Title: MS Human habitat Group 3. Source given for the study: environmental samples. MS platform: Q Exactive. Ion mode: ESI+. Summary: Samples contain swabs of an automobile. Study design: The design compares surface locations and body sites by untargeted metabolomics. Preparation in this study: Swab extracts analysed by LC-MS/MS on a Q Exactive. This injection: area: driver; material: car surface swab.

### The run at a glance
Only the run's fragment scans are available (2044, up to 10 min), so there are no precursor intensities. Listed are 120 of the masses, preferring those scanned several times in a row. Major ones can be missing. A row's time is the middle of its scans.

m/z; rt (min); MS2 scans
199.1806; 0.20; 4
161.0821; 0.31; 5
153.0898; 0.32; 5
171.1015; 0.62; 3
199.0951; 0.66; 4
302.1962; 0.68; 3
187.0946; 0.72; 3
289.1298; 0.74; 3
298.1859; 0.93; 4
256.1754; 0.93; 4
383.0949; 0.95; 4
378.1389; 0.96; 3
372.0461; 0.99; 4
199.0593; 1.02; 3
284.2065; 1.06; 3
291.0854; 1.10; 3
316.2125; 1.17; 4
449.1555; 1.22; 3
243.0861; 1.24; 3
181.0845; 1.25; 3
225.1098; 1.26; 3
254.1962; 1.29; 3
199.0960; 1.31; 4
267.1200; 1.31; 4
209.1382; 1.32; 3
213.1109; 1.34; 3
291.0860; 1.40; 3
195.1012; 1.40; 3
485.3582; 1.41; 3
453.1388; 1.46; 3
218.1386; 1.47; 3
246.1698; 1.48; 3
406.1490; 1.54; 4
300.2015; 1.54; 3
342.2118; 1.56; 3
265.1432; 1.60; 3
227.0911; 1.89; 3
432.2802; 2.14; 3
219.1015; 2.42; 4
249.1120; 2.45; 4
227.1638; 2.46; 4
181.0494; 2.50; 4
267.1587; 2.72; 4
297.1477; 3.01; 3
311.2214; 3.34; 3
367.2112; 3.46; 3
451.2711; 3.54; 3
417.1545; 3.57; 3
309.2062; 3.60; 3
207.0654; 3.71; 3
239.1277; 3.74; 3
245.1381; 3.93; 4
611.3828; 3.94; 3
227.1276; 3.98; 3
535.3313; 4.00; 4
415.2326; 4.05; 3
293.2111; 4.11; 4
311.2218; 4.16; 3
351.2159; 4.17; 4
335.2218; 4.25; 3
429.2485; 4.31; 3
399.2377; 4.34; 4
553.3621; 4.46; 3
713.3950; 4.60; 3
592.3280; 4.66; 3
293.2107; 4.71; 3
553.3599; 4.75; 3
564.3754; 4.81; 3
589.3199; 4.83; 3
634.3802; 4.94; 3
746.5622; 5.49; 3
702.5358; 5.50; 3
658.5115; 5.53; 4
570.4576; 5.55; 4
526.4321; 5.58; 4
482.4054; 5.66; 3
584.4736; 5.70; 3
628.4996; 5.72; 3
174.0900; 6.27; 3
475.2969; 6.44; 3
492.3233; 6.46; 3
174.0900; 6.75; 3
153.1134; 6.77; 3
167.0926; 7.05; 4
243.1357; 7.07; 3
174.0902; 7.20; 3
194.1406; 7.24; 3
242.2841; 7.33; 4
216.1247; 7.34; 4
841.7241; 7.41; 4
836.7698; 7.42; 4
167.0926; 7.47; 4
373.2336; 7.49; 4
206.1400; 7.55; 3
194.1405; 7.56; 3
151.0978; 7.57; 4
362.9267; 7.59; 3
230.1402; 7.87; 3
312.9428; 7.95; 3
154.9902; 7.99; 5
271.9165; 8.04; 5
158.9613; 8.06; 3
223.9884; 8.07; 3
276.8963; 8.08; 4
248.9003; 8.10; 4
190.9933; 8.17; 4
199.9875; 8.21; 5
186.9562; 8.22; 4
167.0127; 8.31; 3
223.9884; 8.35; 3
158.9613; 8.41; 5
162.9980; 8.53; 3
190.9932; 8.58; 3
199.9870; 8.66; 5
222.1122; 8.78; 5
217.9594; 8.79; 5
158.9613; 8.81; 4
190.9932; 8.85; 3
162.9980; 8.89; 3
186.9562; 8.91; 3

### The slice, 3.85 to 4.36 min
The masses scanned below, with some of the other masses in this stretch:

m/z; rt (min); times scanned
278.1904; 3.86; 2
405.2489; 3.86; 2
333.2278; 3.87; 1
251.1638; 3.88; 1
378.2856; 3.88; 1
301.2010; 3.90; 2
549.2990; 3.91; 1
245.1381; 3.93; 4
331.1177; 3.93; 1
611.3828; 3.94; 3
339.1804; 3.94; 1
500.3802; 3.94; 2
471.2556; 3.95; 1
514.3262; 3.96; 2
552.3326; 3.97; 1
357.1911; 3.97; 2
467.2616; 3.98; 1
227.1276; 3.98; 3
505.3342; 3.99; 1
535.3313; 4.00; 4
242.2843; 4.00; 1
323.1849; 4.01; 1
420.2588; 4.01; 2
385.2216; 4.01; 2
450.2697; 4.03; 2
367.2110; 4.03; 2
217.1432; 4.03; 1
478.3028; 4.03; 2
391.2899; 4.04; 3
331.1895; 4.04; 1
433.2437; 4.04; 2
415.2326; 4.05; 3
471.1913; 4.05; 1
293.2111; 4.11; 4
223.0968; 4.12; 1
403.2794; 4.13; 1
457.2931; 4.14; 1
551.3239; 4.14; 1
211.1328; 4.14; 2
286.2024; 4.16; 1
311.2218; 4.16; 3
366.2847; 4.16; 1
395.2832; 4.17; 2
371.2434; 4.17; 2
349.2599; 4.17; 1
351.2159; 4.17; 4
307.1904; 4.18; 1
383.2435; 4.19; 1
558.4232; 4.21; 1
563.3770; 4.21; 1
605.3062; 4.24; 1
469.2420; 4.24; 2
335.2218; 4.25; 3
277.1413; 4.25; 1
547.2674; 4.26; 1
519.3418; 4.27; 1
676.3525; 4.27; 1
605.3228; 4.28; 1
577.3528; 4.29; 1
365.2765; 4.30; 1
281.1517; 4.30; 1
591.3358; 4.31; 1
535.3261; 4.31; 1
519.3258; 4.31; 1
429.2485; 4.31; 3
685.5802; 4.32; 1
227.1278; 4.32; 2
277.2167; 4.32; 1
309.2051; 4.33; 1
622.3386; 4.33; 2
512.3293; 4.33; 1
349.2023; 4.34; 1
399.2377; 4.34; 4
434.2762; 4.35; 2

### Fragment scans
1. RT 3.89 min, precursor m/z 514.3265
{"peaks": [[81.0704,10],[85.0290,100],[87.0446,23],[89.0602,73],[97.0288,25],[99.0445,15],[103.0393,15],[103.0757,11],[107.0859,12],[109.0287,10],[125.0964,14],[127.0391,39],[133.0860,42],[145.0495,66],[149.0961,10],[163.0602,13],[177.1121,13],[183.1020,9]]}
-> By mass alone: 127.0391 C6H7O3+, 125.0964 C8H13O+, 109.0287 C6H5O2+, 107.0859 C8H11+, 103.0757 C5H11O2+, 103.0393 C4H7O3+, 99.0445 C5H7O2+, 97.0288 C5H5O2+, 89.0602 C4H9O2+, 87.0446 C4H7O2+, 85.0290 C4H5O2+, 81.0704 C6H9+. Often a marker: 89.0602 (polyethylene glycol unit); isomers are possible. Tentative formulas, best first: C27H49NO6P+, score 0.09. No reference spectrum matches.

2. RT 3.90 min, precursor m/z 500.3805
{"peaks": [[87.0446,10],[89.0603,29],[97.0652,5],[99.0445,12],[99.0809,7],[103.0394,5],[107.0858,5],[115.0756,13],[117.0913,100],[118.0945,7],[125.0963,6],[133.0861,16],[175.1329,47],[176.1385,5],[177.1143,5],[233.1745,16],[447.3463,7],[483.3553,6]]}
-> [M+NH4]+ of C24H50O9, probably PPG (8), CC(O)COC(C)COC(C)COC(C)COC(C)COC(C)COC(C)COC(C)CO. Confidence 0.70. Class: Organooxygen compounds.
Peaks:
483.3553 C24H51O9+ (loss of NH3)
233.1745 C12H25O4+
175.1329 C9H19O3+
125.0963 C8H13O+
117.0913 C6H13O2+
115.0756 C6H11O2+
107.0858 C8H11+
103.0394 C4H7O3+
99.0809 C6H11O+
99.0445 C5H7O2+
97.0652 C6H9O+
89.0603 C4H9O2+
87.0446 C4H7O2+
Candidates for C24H50O9 [M+NH4]+, with the chance of each:
PPG (8), CC(O)COC(C)COC(C)COC(C)COC(C)COC(C)COC(C)COC(C)CO (70%)
OCCCOCCCOCCCOCCCOCCCOCCCOCCCOCCCO (5%)
CC(O)COC(C)COC(C)COC(C)COCC(C)OCC(C)OCC(C)OCC(C)O (4%)
not listed (21%)

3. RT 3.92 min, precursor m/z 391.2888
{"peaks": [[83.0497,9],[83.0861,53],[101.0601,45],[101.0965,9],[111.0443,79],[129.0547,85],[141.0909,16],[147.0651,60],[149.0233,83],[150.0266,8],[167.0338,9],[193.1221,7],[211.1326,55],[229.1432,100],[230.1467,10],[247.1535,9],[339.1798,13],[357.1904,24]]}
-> By mass alone: 111.0443 C6H7O2+, 101.0965 C6H13O+, 101.0601 C5H9O2+, 83.0861 C6H11+, 83.0497 C5H7O+. Tentative formulas, best first: C21H43O4S+, score 0.09. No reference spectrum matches.

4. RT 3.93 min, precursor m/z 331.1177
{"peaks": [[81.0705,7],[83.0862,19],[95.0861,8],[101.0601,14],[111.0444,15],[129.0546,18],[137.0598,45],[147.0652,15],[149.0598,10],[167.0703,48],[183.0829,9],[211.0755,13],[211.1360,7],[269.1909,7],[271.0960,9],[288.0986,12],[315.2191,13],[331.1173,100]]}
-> Likely formula C18H18O6 ([M+H]+, ion C18H19O6+). This scan alone may not settle the call. Confidence 0.74.
Peaks:
331.1173 C18H19O6+ precursor
288.0986 C16H16O5+•
271.0960 C16H15O4+ (loss of C2H4O2)
211.0755 C14H11O2+
167.0703 C9H11O3+
149.0598 C9H9O2+
147.0652 C6H11O4+
137.0598 C8H9O2+
129.0546 C6H9O3+
111.0444 C6H7O2+
101.0601 C5H9O2+
95.0861 C7H11+
83.0862 C6H11+
81.0705 C6H9+

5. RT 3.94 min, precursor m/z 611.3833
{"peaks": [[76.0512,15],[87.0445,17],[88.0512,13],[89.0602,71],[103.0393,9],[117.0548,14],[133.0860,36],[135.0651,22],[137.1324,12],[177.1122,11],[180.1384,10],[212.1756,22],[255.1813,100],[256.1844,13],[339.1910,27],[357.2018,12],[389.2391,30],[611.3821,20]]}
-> By mass alone: 137.1324 C10H17+, 117.0548 C5H9O3+, 103.0393 C4H7O3+, 89.0602 C4H9O2+, 87.0445 C4H7O2+. Often a marker: 89.0602 (polyethylene glycol unit); isomers are possible. Formula: undetermined. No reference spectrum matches.

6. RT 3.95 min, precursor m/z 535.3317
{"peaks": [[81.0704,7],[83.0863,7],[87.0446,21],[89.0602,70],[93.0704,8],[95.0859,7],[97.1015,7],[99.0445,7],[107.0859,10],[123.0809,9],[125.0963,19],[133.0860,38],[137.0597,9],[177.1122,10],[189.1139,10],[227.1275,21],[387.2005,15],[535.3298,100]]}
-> By mass alone: 125.0963 C8H13O+, 123.0809 C8H11O+, 107.0859 C8H11+, 99.0445 C5H7O2+, 97.1015 C7H13+, 95.0859 C7H11+, 93.0704 C7H9+, 89.0602 C4H9O2+, 87.0446 C4H7O2+, 83.0863 C6H11+, 81.0704 C6H9+. Often a marker: 89.0602 (polyethylene glycol unit); isomers are possible. Formula: undetermined. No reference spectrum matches.

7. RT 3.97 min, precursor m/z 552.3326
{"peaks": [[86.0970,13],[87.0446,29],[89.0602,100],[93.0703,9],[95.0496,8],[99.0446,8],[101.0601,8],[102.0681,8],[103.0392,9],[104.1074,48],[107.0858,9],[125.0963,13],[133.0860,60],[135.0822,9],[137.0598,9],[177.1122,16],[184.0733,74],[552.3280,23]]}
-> By mass alone: 125.0963 C8H13O+, 107.0858 C8H11+, 104.1074 C5H14NO+, 103.0392 C4H7O3+, 101.0601 C5H9O2+, 99.0446 C5H7O2+, 95.0496 C6H7O+, 93.0703 C7H9+, 89.0602 C4H9O2+, 87.0446 C4H7O2+, 86.0970 C5H12N+. Often a marker: 104.1074 (choline), 89.0602 (polyethylene glycol unit); isomers are possible. Formula: undetermined. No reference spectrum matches.

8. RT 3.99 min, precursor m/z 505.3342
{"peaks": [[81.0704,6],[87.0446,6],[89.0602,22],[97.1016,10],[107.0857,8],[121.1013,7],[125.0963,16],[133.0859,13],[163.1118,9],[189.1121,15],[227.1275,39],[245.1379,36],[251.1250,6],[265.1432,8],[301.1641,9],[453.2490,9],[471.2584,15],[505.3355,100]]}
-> Elutes with scan 2, and the two masses fit one molecule, C24H50O9, as [M+NH4]+ there and [M+Na]+ here. Likely PPG (8), CC(O)COC(C)COC(C)COC(C)COC(C)COC(C)COC(C)COC(C)CO or a close isomer (C24H50O9, [M+Na]+). Confidence 0.79. Class: Organooxygen compounds. This ion alone may not settle the call.
Peaks:
505.3355 C24H50NaO9+ precursor
301.1641 C13H26NaO6+
265.1432 C15H21O4+
245.1379 C12H21O5+
227.1275 C12H19O4+
189.1121 C9H17O4+
163.1118 C11H15O+
125.0963 C8H13O+
121.1013 C9H13+
107.0857 C8H11+
97.1016 C7H13+
89.0602 C4H9O2+
87.0446 C4H7O2+
81.0704 C6H9+

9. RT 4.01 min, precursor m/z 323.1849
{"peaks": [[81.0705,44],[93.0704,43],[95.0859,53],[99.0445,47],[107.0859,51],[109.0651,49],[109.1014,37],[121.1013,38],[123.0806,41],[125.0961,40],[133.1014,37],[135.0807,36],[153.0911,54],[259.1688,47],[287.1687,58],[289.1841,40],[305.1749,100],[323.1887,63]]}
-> Mass differences fit H2O to 305.1749, CH2O2 + H2O to 259.1688. By mass alone: 135.0807 C9H11O+, 123.0806 C8H11O+, 121.1013 C9H13+, 109.1014 C8H13+, 109.0651 C7H9O+, 107.0859 C8H11+, 99.0445 C5H7O2+, 95.0859 C7H11+, 93.0704 C7H9+, 81.0705 C6H9+. Formula: undetermined. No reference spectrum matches.

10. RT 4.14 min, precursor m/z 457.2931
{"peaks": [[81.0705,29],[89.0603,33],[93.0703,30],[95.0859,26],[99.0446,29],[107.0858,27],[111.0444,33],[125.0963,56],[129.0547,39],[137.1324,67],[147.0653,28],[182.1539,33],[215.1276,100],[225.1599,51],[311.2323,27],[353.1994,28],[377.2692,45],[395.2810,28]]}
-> By mass alone: 137.1324 C10H17+, 125.0963 C8H13O+, 111.0444 C6H7O2+, 107.0858 C8H11+, 99.0446 C5H7O2+, 95.0859 C7H11+, 93.0703 C7H9+, 89.0603 C4H9O2+, 81.0705 C6H9+. Often a marker: 89.0603 (polyethylene glycol unit); isomers are possible. Formula: undetermined. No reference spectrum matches.

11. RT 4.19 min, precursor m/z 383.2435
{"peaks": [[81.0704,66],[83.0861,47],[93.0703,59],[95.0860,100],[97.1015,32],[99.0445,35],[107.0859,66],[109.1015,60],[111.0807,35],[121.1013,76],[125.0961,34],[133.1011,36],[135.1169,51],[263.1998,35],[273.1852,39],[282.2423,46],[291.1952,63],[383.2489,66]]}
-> Tentative formulas, best first: C21H35O6+, score 0.64. Assuming C21H35O6+: peaks explained: 291.1952 C18H27O3+, 273.1852 C18H25O2+, 263.1998 C17H27O2+, 135.1169 C10H15+, 125.0961 C8H13O+, 121.1013 C9H13+, 111.0807 C7H11O+, 109.1015 C8H13+, 107.0859 C8H11+, 99.0445 C5H7O2+, 97.1015 C7H13+, 95.0860 C7H11+, 93.0703 C7H9+, 83.0861 C6H11+, 81.0704 C6H9+. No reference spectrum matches.

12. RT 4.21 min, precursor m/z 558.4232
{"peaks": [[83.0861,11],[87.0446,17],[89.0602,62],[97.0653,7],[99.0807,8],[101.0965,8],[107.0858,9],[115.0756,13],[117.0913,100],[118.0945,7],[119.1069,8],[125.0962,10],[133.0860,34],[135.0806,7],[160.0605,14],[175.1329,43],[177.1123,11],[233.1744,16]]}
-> Tentatively PPG (9), CC(O)COC(C)COC(C)COC(C)COC(C)COC(C)COC(C)COC(C)COC(C)CO (C27H56O10, [M+NH4]+). This scan alone may not settle the call. Confidence 0.69.
Peaks:
233.1744 C12H25O4+
177.1123 C8H17O4+
175.1329 C9H19O3+
160.0605 C6H10NO4+
135.0806 C9H11O+
125.0962 C8H13O+
119.1069 C6H15O2+
117.0913 C6H13O2+
115.0756 C6H11O2+
107.0858 C8H11+
101.0965 C6H13O+
99.0807 C6H11O+
97.0653 C6H9O+
89.0602 C4H9O2+
87.0446 C4H7O2+
83.0861 C6H11+
Candidates for C27H56O10 [M+NH4]+, with the chance of each:
PPG (9), CC(O)COC(C)COC(C)COC(C)COC(C)COC(C)COC(C)COC(C)COC(C)CO (69%)
not listed (31%)

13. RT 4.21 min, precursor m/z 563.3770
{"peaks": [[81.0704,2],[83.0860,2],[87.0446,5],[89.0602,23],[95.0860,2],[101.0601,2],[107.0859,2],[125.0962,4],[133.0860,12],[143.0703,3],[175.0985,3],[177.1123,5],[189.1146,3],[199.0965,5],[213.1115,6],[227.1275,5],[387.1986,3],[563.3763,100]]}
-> Appears at about the same time as scan 12, and the two masses fit one molecule, C27H56O10, as [M+NH4]+ there and [M+Na]+ here. Tentatively PPG (9), CC(O)COC(C)COC(C)COC(C)COC(C)COC(C)COC(C)COC(C)COC(C)CO (C27H56O10, [M+Na]+). This ion alone may not settle the call. Confidence 0.59.
Peaks:
563.3763 C27H56NaO10+ precursor
227.1275 C12H19O4+
213.1115 C11H17O4+
199.0965 C10H15O4+
177.1123 C8H17O4+
143.0703 C7H11O3+
125.0962 C8H13O+
107.0859 C8H11+
101.0601 C5H9O2+
95.0860 C7H11+
89.0602 C4H9O2+
87.0446 C4H7O2+
83.0860 C6H11+
81.0704 C6H9+

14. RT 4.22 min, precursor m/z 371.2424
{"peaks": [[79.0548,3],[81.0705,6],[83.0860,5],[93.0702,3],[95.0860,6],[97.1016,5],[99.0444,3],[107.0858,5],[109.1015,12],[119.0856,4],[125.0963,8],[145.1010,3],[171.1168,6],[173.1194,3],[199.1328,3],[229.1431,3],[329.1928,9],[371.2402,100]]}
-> Tentative composition C18H36NaO6+. This scan alone may not settle the call. Confidence 0.75.
Peaks:
371.2402 C18H36NaO6+ precursor
329.1928 C15H30NaO6+ (loss of C3H6)
229.1431 C12H21O4+
199.1328 C11H19O3+
171.1168 C13H15+
145.1010 C11H13+
125.0963 C8H13O+
119.0856 C9H11+
109.1015 C8H13+
107.0858 C8H11+
99.0444 C5H7O2+
97.1016 C7H13+
95.0860 C7H11+
93.0702 C7H9+
83.0860 C6H11+
81.0705 C6H9+
79.0548 C6H7+

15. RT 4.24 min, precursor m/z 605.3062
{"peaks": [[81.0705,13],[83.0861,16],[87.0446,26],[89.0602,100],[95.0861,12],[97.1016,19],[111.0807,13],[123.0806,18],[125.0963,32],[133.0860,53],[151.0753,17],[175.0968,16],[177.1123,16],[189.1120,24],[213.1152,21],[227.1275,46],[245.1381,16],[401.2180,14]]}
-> By mass alone: 125.0963 C8H13O+, 123.0806 C8H11O+, 111.0807 C7H11O+, 97.1016 C7H13+, 95.0861 C7H11+, 89.0602 C4H9O2+, 87.0446 C4H7O2+, 83.0861 C6H11+, 81.0705 C6H9+. Often a marker: 89.0602 (polyethylene glycol unit); isomers are possible. Tentative formulas, best first: C31H45N2O10+, score 0.11. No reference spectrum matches.

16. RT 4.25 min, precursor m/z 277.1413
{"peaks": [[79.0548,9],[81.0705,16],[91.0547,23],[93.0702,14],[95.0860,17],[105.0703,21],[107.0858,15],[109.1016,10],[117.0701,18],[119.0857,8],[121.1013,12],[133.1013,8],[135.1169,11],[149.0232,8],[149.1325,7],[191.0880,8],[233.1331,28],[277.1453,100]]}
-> By mass alone: 149.1325 C11H17+, 135.1169 C10H15+, 121.1013 C9H13+, 119.0857 C9H11+, 109.1016 C8H13+, 107.0858 C8H11+, 105.0703 C8H9+, 95.0860 C7H11+, 93.0702 C7H9+, 91.0547 C7H7+, 81.0705 C6H9+, 79.0548 C6H7+. Often a marker: 91.0547 (benzyl or tropylium); isomers are possible. Formula: undetermined. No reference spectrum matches.

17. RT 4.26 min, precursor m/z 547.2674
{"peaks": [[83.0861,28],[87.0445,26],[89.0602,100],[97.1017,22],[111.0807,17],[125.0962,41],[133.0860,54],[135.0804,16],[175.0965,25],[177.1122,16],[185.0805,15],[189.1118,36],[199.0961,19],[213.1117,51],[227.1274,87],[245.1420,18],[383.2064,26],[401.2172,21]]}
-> By mass alone: 111.0807 C7H11O+, 97.1017 C7H13+, 89.0602 C4H9O2+, 87.0445 C4H7O2+, 83.0861 C6H11+. Often a marker: 89.0602 (polyethylene glycol unit); isomers are possible. Tentative formulas, best first: C25H43N2O9S+, score 0.08. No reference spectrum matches.

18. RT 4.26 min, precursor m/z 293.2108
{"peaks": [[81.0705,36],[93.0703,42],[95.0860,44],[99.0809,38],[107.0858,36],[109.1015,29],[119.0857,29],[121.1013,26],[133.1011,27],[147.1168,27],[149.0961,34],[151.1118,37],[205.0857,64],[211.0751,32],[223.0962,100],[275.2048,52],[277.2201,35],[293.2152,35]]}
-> Likely formula C18H28O3 ([M+H]+, ion C18H29O3+). Confidence 0.94.
Peaks:
151.1118 C10H15O+
149.0961 C10H13O+
147.1168 C11H15+
121.1013 C9H13+
119.0857 C9H11+
109.1015 C8H13+
107.0858 C8H11+
99.0809 C6H11O+
95.0860 C7H11+
93.0703 C7H9+
81.0705 C6H9+

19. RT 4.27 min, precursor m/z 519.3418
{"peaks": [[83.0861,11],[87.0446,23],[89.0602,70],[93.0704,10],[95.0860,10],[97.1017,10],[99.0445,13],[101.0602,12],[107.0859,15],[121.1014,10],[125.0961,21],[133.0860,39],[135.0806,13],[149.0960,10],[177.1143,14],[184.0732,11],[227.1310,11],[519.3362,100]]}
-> Tentative formulas, best first: C29H47N2O6+, score 0.67. Top candidate: [M+H]+ of C29H46N2O6. Assuming C29H47N2O6+: assigned ions: 149.0960 C10H13O+, 135.0806 C9H11O+, 125.0961 C8H13O+, 121.1014 C9H13+, 107.0859 C8H11+, 101.0602 C5H9O2+, 99.0445 C5H7O2+, 97.1017 C7H13+, 95.0860 C7H11+, 93.0704 C7H9+, 87.0446 C4H7O2+, 83.0861 C6H11+. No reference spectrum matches.

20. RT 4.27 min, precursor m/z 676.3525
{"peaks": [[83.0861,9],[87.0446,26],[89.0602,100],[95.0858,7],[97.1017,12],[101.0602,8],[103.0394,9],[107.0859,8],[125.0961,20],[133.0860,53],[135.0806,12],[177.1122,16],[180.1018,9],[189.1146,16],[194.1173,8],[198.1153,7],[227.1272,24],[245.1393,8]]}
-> Tentative formulas, best first: C32H54NO14+, score 0.74. Top candidate: [M+NH4]+ of C32H50O14. Assuming C32H54NO14+: assigned ions: 245.1393 C12H21O5+, 227.1272 C12H19O4+, 194.1173 C11H16NO2+, 180.1018 C10H14NO2+, 177.1122 C8H17O4+, 135.0806 C9H11O+, 125.0961 C8H13O+, 107.0859 C8H11+, 103.0394 C4H7O3+, 101.0602 C5H9O2+, 97.1017 C7H13+, 95.0858 C7H11+, 89.0602 C4H9O2+, 87.0446 C4H7O2+, 83.0861 C6H11+. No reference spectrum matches.

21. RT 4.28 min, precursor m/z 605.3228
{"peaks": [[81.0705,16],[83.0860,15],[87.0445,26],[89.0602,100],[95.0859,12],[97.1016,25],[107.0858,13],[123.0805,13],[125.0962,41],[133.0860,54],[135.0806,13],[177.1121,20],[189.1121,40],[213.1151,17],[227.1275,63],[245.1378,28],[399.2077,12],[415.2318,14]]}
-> By mass alone: 107.0858 C8H11+, 97.1016 C7H13+, 95.0859 C7H11+, 89.0602 C4H9O2+, 87.0445 C4H7O2+, 83.0860 C6H11+, 81.0705 C6H9+. Often a marker: 89.0602 (polyethylene glycol unit); isomers are possible. Formula: undetermined. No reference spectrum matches.

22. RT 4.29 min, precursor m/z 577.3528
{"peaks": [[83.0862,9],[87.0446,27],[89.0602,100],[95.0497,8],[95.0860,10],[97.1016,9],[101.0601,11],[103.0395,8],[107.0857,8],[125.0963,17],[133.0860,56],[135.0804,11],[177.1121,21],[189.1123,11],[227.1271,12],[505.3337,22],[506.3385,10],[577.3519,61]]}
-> By mass alone: 125.0963 C8H13O+, 107.0857 C8H11+, 103.0395 C4H7O3+, 101.0601 C5H9O2+, 97.1016 C7H13+, 95.0860 C7H11+, 95.0497 C6H7O+, 89.0602 C4H9O2+, 87.0446 C4H7O2+, 83.0862 C6H11+. Often a marker: 89.0602 (polyethylene glycol unit); isomers are possible. Formula: undetermined. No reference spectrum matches.

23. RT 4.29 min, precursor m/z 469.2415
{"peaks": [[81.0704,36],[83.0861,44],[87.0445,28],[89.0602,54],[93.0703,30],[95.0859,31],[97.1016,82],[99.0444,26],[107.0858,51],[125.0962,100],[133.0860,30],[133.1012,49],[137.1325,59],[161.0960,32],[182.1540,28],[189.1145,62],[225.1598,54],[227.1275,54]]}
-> By mass alone: 137.1325 C10H17+, 107.0858 C8H11+, 99.0444 C5H7O2+, 97.1016 C7H13+, 95.0859 C7H11+, 93.0703 C7H9+, 89.0602 C4H9O2+, 87.0445 C4H7O2+, 83.0861 C6H11+, 81.0704 C6H9+. Often a marker: 89.0602 (polyethylene glycol unit); isomers are possible. Formula: undetermined. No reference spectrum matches.

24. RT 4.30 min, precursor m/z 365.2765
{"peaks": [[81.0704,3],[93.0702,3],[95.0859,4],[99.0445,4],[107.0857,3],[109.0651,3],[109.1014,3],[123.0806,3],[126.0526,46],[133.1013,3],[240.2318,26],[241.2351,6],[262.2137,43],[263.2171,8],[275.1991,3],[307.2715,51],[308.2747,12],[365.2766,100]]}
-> Likely Lauramidopropyl betaine, CCCCCCCCCCCC(=O)NCCC[N+](C)(C)CC(=O)[O-] or a close isomer (C19H38N2O3, [M+Na]+). Confidence 0.83.
Peaks:
365.2766 C19H38N2NaO3+ precursor
307.2715 C17H36N2NaO+ (loss of C2H2O2)
275.1991 C16H28NaO2+ (loss of C3H10N2O)
262.2137 C15H29NNaO+
240.2318 C15H30NO+
126.0526 C4H9NNaO2+
123.0806 C8H11O+
109.1014 C8H13+
109.0651 C7H9O+
107.0857 C8H11+
99.0445 C5H7O2+
95.0859 C7H11+
93.0702 C7H9+
81.0704 C6H9+

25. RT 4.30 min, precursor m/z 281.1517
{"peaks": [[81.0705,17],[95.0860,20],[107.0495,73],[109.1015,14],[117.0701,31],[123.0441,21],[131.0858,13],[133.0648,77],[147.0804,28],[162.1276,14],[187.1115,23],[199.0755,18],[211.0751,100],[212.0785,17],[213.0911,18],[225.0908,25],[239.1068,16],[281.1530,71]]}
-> Likely formula C19H20O2 ([M+H]+, ion C19H21O2+). Confidence 0.84.
Peaks:
281.1530 C19H21O2+ precursor
239.1068 C16H15O2+ (loss of C3H6)
225.0908 C15H13O2+ (loss of C4H8)
213.0911 C14H13O2+ (loss of C5H8)
211.0751 C14H11O2+ (loss of C5H10)
199.0755 C13H11O2+ (loss of C6H10)
187.1115 C13H15O+ (loss of C6H6O)
147.0804 C10H11O+
133.0648 C9H9O+
131.0858 C10H11+
123.0441 C7H7O2+
117.0701 C9H9+
109.1015 C8H13+
107.0495 C7H7O+
95.0860 C7H11+
81.0705 C6H9+
Candidates for C19H20O2 [M+H]+, with the chance of each:
Oc1ccc2cc1Oc1ccc(cc1)CCCC=CCC2 (46%)
not listed (54%)

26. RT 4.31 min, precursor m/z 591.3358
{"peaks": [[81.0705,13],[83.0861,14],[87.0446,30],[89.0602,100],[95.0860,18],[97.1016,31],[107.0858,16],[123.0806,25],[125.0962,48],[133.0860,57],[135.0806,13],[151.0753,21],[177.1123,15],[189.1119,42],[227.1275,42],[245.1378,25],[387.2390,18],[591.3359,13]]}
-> Tentative formulas, best first: C29H51O12+, score 0.51. Top candidate: [M+H]+ of C29H50O12. Assuming C29H51O12+: assigned ions: 387.2390 C20H35O7+, 245.1378 C12H21O5+, 227.1275 C12H19O4+, 189.1119 C9H17O4+, 177.1123 C8H17O4+, 151.0753 C9H11O2+, 135.0806 C9H11O+, 125.0962 C8H13O+, 123.0806 C8H11O+, 107.0858 C8H11+, 97.1016 C7H13+, 95.0860 C7H11+, 89.0602 C4H9O2+, 87.0446 C4H7O2+, 83.0861 C6H11+, 81.0705 C6H9+. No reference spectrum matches.

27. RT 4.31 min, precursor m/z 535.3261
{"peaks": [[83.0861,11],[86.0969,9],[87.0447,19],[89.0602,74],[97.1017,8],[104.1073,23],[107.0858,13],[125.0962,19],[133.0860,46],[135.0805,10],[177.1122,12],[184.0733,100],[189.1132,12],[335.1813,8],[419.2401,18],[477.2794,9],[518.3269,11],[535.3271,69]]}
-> By mass alone: 107.0858 C8H11+, 104.1073 C5H14NO+, 97.1017 C7H13+, 89.0602 C4H9O2+, 87.0447 C4H7O2+, 86.0969 C5H12N+, 83.0861 C6H11+. Often a marker: 104.1073 (choline), 89.0602 (polyethylene glycol unit); isomers are possible. Formula: undetermined. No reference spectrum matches.

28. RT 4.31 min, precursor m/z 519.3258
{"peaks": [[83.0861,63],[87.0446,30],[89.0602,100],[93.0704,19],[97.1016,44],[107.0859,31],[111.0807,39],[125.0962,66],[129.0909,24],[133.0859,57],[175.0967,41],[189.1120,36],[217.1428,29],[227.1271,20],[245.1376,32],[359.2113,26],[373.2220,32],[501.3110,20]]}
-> By mass alone: 111.0807 C7H11O+, 107.0859 C8H11+, 97.1016 C7H13+, 93.0704 C7H9+, 89.0602 C4H9O2+, 87.0446 C4H7O2+, 83.0861 C6H11+. Often a marker: 89.0602 (polyethylene glycol unit); isomers are possible. Tentative formulas, best first: C25H47N2O9+, score 0.13. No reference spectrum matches.

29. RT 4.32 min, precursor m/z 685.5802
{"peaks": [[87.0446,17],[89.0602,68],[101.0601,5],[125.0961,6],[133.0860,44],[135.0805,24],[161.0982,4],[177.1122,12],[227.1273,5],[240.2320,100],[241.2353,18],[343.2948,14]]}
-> Tentative composition C38H77N4O6+. This scan alone may not settle the call. Confidence 0.83.
Peaks:
343.2948 C19H39N2O3+
240.2320 C15H30NO+
227.1273 C12H19O4+
135.0805 C9H11O+
125.0961 C8H13O+
101.0601 C5H9O2+
87.0446 C4H7O2+

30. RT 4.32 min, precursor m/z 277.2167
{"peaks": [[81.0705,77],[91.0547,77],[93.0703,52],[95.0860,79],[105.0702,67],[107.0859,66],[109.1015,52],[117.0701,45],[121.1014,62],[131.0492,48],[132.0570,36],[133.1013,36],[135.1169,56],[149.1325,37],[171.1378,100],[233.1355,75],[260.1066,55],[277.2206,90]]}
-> By mass alone: 149.1325 C11H17+, 135.1169 C10H15+, 121.1014 C9H13+, 117.0701 C9H9+, 109.1015 C8H13+, 107.0859 C8H11+, 105.0702 C8H9+, 95.0860 C7H11+, 93.0703 C7H9+, 91.0547 C7H7+, 81.0705 C6H9+. Often a marker: 91.0547 (benzyl or tropylium); isomers are possible. Formula: undetermined. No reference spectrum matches.

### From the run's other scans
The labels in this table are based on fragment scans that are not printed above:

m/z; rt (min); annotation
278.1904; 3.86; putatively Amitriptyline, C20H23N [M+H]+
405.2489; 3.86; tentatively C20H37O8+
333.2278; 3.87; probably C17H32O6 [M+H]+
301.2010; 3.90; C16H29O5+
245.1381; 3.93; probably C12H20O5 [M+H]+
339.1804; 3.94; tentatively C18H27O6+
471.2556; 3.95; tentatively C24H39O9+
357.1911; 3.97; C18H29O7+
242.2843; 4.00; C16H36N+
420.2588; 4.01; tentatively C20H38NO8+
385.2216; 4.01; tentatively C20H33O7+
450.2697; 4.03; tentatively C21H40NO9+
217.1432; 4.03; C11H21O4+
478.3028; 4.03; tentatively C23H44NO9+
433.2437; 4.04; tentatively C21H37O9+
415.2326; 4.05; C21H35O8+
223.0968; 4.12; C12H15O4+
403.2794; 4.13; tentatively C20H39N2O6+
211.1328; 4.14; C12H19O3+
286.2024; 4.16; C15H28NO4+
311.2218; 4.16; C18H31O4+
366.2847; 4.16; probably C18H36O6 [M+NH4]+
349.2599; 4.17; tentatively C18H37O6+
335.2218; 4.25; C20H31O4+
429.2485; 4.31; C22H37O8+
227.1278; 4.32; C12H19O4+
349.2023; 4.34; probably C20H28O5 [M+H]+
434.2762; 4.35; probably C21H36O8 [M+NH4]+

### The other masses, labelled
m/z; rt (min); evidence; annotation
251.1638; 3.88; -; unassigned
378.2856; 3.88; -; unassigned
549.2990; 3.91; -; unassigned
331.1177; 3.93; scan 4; probably C18H18O6 [M+H]+
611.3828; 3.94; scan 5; unassigned
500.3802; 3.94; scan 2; likely PPG (8), C24H50O9 [M+NH4]+, usually a lab contaminant
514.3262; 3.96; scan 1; unassigned
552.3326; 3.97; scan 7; unassigned
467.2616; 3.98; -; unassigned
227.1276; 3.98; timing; probably [M+H-H2O]+ of the molecule that gives 245.1381 (C12H20O5)
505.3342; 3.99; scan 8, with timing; probably [M+Na]+ of the molecule that gives 500.3802 (likely PPG (8)), usually a lab contaminant
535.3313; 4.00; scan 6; unassigned
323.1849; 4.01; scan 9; unassigned
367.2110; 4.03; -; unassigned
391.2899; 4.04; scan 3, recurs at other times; unassigned (perhaps background, or a peak's tail)
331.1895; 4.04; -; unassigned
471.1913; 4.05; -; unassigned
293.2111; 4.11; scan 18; probably C18H28O3 [M+H]+
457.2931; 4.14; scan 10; unassigned
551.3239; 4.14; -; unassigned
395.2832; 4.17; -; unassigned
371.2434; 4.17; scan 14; tentatively C18H36NaO6+
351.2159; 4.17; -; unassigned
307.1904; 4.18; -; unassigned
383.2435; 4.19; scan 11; unassigned
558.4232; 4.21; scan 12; tentatively PPG (9), C27H56O10 [M+NH4]+, usually a lab contaminant
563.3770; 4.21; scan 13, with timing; probably [M+Na]+ of the molecule that gives 558.4232 (tentatively PPG (9)), usually a lab contaminant
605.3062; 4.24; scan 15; unassigned
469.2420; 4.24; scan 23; unassigned
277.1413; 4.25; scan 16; unassigned
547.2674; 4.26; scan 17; unassigned
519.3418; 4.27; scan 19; unassigned
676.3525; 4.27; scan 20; unassigned
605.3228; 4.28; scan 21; unassigned
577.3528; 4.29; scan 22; unassigned
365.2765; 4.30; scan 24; likely Lauramidopropyl betaine or an isomer, C19H38N2O3 [M+Na]+, usually a lab contaminant
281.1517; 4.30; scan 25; probably C19H20O2 [M+H]+
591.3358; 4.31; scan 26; unassigned
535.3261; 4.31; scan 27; unassigned
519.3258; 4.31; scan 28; unassigned
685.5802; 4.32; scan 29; tentatively C38H77N4O6+
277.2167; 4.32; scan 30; unassigned
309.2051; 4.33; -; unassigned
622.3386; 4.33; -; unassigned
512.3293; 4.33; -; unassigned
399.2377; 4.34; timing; probably [M+H-H2O]+ of the molecule that gives 434.2762 (C21H36O8)

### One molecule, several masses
- At 3.93 min, 2 masses probably come from one molecule, C12H20O5: 245.1381 [M+H]+ and 227.1276 [M+H-H2O]+.
- At 3.94 min, 2 masses probably come from one molecule, likely PPG (8) (C24H50O9), usually a lab contaminant: 500.3802 [M+NH4]+ and 505.3342 [M+Na]+.
- At 4.21 min, 2 masses probably come from one molecule, tentatively PPG (9) (C27H56O10), usually a lab contaminant: 558.4232 [M+NH4]+ and 563.3770 [M+Na]+.
- At 4.35 min, 2 masses probably come from one molecule, C21H36O8: 434.2762 [M+NH4]+ and 399.2377 [M+H-H2O]+.